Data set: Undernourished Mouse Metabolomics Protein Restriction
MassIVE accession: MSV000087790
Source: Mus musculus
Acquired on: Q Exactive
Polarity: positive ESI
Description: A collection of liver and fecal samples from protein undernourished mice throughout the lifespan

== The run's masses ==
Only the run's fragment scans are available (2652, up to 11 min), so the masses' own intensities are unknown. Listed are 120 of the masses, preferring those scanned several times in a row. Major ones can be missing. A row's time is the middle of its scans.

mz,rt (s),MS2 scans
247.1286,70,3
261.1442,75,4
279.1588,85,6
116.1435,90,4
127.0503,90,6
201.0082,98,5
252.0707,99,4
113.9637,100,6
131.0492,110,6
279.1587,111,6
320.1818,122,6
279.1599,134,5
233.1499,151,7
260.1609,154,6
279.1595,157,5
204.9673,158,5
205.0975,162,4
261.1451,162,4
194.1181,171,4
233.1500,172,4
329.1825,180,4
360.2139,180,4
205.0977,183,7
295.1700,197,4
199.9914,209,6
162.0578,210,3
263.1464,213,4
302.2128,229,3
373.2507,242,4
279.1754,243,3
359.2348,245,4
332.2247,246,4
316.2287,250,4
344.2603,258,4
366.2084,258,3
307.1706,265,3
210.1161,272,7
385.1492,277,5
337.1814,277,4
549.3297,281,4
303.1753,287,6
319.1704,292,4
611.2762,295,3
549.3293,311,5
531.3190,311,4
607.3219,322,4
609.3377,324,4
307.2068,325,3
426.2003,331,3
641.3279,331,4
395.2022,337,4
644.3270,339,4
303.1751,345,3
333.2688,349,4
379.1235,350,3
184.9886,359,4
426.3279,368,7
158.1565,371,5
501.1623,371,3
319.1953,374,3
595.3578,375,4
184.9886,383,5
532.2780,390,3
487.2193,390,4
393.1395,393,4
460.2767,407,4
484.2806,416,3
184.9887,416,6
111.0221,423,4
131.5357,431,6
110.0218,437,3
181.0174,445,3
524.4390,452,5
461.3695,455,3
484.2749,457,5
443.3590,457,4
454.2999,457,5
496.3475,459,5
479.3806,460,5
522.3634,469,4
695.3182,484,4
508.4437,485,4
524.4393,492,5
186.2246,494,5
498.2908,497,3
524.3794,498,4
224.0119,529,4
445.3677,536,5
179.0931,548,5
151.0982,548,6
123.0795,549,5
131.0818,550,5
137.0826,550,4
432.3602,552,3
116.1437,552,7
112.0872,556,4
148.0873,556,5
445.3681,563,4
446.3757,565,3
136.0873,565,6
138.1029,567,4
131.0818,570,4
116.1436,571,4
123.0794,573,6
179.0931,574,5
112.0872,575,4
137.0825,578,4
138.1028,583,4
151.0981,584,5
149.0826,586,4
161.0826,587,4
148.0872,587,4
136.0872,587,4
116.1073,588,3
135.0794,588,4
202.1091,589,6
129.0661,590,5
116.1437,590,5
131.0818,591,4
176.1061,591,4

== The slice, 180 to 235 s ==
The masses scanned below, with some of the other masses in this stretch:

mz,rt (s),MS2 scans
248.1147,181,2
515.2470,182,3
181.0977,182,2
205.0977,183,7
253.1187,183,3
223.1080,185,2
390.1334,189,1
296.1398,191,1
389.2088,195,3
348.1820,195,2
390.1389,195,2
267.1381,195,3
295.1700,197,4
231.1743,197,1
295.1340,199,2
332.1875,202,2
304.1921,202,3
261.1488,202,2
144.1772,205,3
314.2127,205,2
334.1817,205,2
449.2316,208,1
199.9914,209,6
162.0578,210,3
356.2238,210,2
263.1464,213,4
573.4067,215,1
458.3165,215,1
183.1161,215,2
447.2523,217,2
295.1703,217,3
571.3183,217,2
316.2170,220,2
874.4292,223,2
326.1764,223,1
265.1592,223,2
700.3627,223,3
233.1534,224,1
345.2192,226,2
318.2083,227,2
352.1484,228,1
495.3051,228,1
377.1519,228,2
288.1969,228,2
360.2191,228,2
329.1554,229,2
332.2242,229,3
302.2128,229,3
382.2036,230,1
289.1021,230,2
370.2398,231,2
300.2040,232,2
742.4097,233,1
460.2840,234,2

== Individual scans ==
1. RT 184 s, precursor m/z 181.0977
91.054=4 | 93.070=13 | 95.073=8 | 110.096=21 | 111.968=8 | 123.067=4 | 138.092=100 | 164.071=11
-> The ion is C9H13N2O2+. Possibly formed in the source. Estimated probability 1.00.
Annotated peaks: 91.054 = C7H7+ (C2H6N2O2 lost); 93.070 = C7H9+ (C2H4N2O2 lost); 110.096 = C7H12N+ (C2HNO2 lost); 138.092 = C8H12NO+ (HNCO lost); 164.071 = C9H10NO2+ (NH3 lost)

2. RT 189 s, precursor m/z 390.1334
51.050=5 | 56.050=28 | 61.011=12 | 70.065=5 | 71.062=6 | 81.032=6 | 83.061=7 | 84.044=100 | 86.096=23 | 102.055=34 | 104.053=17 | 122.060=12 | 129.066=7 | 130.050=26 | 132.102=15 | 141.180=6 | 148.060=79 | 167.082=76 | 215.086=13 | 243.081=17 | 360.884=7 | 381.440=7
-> The ion is C15H24N3O7S+. Estimated probability 0.99. Likely class: Polypeptides.
Annotated peaks: 56.050 = C3H6N+; 61.011 = C2H5S+; 70.065 = C4H8N+; 83.061 = C4H7N2+; 84.044 = C4H6NO+; 86.096 = C5H12N+; 102.055 = C4H8NO2+; 104.053 = C4H10NS+; 122.060 = C7H8NO+; 129.066 = C5H9N2O2+; 130.050 = C5H8NO3+; 132.102 = C6H14NO2+; 148.060 = C5H10NO4+; 167.082 = C8H11N2O2+; 215.086 = C9H15N2O2S+; 243.081 = C10H15N2O3S+
Possible structures (probability): 0.24 Glu-Met-Glu, CSCCC(NC(=O)C(N)CCC(=O)O)C(=O)NC(CCC(=O)O)C(=O)O as [M+H-H2O]+; 0.13 CSCCC(NC(=O)C1CCC(=O)N1)C(=O)NC(CCC(=O)O)C(=O)O as [M+H]+ (in silico); 0.63 not listed

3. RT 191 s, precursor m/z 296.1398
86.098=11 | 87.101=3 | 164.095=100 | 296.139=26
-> Level 4: C17H17N3O2 | [M+H]+.
Annotated peaks: 86.098 = C5H12N+; 164.095 = C9H12N2O+•; 296.139 = C17H18N3O2+ precursor

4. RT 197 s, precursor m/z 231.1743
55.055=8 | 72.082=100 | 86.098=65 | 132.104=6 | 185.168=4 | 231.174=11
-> Low-mass fragments fit 55.055 C4H7+.

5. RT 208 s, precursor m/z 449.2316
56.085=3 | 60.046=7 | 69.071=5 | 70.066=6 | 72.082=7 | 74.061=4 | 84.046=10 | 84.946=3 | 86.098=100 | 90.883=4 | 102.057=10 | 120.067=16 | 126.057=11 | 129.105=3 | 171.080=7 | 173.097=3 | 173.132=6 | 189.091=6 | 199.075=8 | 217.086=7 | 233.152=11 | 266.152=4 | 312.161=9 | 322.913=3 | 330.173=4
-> Low-mass fragments fit 72.082 C4H10N+, 70.066 C4H8N+, 60.046 C2H6NO+.

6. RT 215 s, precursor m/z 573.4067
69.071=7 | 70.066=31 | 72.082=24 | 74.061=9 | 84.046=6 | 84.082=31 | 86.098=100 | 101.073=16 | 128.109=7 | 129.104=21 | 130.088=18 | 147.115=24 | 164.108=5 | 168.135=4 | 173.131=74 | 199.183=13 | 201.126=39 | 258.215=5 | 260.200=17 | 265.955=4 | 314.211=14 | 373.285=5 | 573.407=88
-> Low-mass fragments fit 164.108 C10H14NO+, 86.098 C5H12N+, 74.061 C3H8NO+, 72.082 C4H10N+, 70.066 C4H8N+, 69.071 C5H9+. Often a marker: 86.098 (leucine or isoleucine immonium), 70.066 (proline immonium); isomers are possible.

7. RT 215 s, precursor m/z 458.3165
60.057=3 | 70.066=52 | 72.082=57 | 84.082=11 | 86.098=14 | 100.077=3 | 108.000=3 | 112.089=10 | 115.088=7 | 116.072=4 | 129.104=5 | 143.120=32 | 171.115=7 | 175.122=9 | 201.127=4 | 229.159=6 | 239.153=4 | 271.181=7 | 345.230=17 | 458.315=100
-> Low-mass fragments fit 86.098 C5H12N+, 72.082 C4H10N+, 70.066 C4H8N+. Often a marker: 86.098 (leucine or isoleucine immonium), 70.066 (proline immonium); isomers are possible.

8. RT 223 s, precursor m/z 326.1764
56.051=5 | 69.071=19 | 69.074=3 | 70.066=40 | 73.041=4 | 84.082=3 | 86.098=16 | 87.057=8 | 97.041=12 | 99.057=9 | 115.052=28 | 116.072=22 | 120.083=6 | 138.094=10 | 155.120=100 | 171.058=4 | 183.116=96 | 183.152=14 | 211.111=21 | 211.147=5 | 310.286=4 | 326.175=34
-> Tentative composition C20H24NO3+. This scan alone may not settle the call.

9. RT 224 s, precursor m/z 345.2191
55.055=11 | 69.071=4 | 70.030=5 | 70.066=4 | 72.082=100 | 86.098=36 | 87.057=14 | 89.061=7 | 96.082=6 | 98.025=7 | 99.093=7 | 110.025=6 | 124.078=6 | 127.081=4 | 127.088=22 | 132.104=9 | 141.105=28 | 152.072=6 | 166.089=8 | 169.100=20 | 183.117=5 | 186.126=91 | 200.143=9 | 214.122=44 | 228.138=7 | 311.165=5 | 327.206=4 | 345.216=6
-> C20H29N2O3+; most likely C20H28N2O3 as [M+H]+. No structure assigned. This scan alone may not settle the call. Estimated probability 0.76.
Annotated peaks: 55.055 = C4H7+; 70.030 = C3H4NO+; 72.082 = C4H10N+; 86.098 = C5H12N+; 87.057 = C3H7N2O+; 183.117 = C14H15+; 200.143 = C14H18N+; 214.122 = C14H16NO+; 228.138 = C15H18NO+; 327.206 = C20H27N2O2+ (H2O lost); 345.216 = C20H29N2O3+ precursor

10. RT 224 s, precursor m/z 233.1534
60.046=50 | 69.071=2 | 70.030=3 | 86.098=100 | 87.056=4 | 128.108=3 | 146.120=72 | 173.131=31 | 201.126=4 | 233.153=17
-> Precursor loses C2H4O2 to 173.131.

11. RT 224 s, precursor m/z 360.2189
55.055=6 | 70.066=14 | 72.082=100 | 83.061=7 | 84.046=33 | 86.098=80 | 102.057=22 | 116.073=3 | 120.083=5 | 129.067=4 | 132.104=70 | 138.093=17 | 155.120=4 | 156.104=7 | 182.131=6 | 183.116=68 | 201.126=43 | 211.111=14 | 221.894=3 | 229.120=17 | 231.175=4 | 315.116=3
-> Low-mass fragments fit 83.061 C4H7N2+, 72.082 C4H10N+, 70.066 C4H8N+, 55.055 C4H7+.

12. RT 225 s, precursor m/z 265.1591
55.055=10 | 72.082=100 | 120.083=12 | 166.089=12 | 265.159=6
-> Tentative composition C11H25N2O3S+. Estimated probability 0.57.
Annotated peaks: 55.055 = C4H7+; 72.082 = C4H10N+; 166.089 = C6H16NO2S+ (C5H9NO lost); 265.159 = C11H25N2O3S+ precursor

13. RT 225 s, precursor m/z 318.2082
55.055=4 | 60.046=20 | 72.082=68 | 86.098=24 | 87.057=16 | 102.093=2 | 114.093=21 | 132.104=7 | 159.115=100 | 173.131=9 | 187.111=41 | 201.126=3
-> Low-mass fragments fit 72.082 C4H10N+, 60.046 C2H6NO+.

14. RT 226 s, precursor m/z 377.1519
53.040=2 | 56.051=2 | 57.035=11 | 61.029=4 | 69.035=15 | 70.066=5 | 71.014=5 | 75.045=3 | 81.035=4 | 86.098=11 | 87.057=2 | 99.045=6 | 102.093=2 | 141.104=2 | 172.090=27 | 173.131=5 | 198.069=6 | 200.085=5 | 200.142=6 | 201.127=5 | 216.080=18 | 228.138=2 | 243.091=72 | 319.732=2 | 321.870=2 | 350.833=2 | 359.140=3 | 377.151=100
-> Low-mass fragments fit 81.035 C5H5O+, 71.014 C3H3O2+, 70.066 C4H8N+, 69.035 C4H5O+, 61.029 C2H5O2+, 57.035 C3H5O+.

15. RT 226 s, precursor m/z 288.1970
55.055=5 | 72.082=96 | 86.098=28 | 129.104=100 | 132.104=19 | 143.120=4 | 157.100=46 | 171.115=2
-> Low-mass fragments fit 86.098 C5H12N+, 72.082 C4H10N+. Often a marker: 86.098 (leucine or isoleucine immonium); isomers are possible.

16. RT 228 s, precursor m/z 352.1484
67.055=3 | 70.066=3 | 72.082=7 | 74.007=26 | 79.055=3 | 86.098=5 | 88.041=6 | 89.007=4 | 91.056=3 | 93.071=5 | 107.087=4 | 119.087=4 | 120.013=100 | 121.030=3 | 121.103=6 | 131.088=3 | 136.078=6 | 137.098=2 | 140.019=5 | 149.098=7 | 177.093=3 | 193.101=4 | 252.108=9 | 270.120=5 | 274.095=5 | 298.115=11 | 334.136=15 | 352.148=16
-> Tentative composition C17H20F2N3O3+. This scan alone may not settle the call. Estimated probability 0.72.
Annotated peaks: 72.082 = C4H10N+; 93.071 = C4H10FO+; 121.103 = C6H14FO+; 136.078 = C5H11FNO2+; 149.098 = C7H14FO2+; 298.115 = C17H14F2N3+ (3 H2O lost); 334.136 = C17H18F2N3O2+ (H2O lost); 352.148 = C17H20F2N3O3+ precursor

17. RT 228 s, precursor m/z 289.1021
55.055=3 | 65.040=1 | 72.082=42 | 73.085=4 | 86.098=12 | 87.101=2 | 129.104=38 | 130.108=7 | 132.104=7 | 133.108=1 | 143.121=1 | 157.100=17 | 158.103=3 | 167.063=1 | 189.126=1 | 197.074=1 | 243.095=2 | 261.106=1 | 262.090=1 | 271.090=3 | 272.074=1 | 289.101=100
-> Low-mass fragments fit 86.098 C5H12N+, 72.082 C4H10N+, 55.055 C4H7+. Often a marker: 86.098 (leucine or isoleucine immonium); isomers are possible.

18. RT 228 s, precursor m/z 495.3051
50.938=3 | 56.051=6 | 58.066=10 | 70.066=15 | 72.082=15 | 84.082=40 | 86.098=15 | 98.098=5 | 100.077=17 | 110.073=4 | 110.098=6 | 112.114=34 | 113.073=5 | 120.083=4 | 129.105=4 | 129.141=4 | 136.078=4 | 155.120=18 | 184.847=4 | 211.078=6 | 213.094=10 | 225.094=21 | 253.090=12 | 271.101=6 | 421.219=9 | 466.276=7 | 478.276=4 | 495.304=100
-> Precursor loses NH3 to 478.276. Low-mass fragments fit 72.082 C4H10N+, 70.066 C4H8N+, 58.066 C3H8N+, 56.051 C3H6N+. Often a marker: 70.066 (proline immonium); isomers are possible.

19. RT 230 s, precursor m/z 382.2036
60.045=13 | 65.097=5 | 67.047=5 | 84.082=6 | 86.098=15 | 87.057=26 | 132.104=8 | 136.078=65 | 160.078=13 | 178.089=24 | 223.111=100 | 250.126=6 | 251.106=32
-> Low-mass fragments fit 87.057 C3H7N2O+, 84.082 C5H10N+, 60.045 C2H6NO+.

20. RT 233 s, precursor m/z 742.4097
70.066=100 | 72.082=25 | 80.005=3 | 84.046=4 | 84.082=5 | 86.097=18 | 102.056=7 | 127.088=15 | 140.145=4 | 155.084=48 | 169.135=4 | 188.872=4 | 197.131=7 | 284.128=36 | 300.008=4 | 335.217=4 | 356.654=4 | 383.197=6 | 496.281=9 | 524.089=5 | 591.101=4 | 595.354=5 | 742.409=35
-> Low-mass fragments fit 86.097 C5H12N+, 72.082 C4H10N+, 70.066 C4H8N+. Often a marker: 86.097 (leucine or isoleucine immonium), 70.066 (proline immonium); isomers are possible.

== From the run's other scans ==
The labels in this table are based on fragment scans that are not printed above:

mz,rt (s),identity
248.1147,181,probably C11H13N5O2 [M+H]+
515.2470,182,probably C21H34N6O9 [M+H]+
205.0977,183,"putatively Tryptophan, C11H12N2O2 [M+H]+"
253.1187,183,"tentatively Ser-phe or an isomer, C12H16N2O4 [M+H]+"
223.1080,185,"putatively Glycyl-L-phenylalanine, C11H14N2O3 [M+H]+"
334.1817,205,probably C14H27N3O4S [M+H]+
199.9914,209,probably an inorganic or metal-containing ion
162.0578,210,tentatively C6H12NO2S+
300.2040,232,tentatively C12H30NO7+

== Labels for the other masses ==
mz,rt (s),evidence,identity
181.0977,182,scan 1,C9H13N2O2+
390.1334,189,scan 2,C15H24N3O7S+
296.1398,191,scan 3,probably C17H17N3O2 [M+H]+
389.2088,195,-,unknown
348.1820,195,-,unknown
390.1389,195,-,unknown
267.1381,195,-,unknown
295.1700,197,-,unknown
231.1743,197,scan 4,unknown
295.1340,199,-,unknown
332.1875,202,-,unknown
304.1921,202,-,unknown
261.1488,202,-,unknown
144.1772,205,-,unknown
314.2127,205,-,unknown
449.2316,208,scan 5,unknown
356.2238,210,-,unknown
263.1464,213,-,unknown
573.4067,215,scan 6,unknown
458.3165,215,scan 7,unknown
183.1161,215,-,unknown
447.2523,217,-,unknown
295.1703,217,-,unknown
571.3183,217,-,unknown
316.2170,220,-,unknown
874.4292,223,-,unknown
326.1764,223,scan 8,tentatively C20H24NO3+
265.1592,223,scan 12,tentatively C11H25N2O3S+
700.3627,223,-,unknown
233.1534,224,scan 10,unknown
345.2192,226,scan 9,probably C20H28N2O3 [M+H]+
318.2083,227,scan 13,unknown
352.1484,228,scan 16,tentatively C17H20F2N3O3+
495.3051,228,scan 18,unknown
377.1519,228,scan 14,unknown
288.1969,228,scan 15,unknown
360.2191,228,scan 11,unknown
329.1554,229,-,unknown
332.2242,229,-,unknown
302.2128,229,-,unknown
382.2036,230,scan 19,unknown
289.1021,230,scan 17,unknown
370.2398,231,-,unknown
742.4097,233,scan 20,unknown
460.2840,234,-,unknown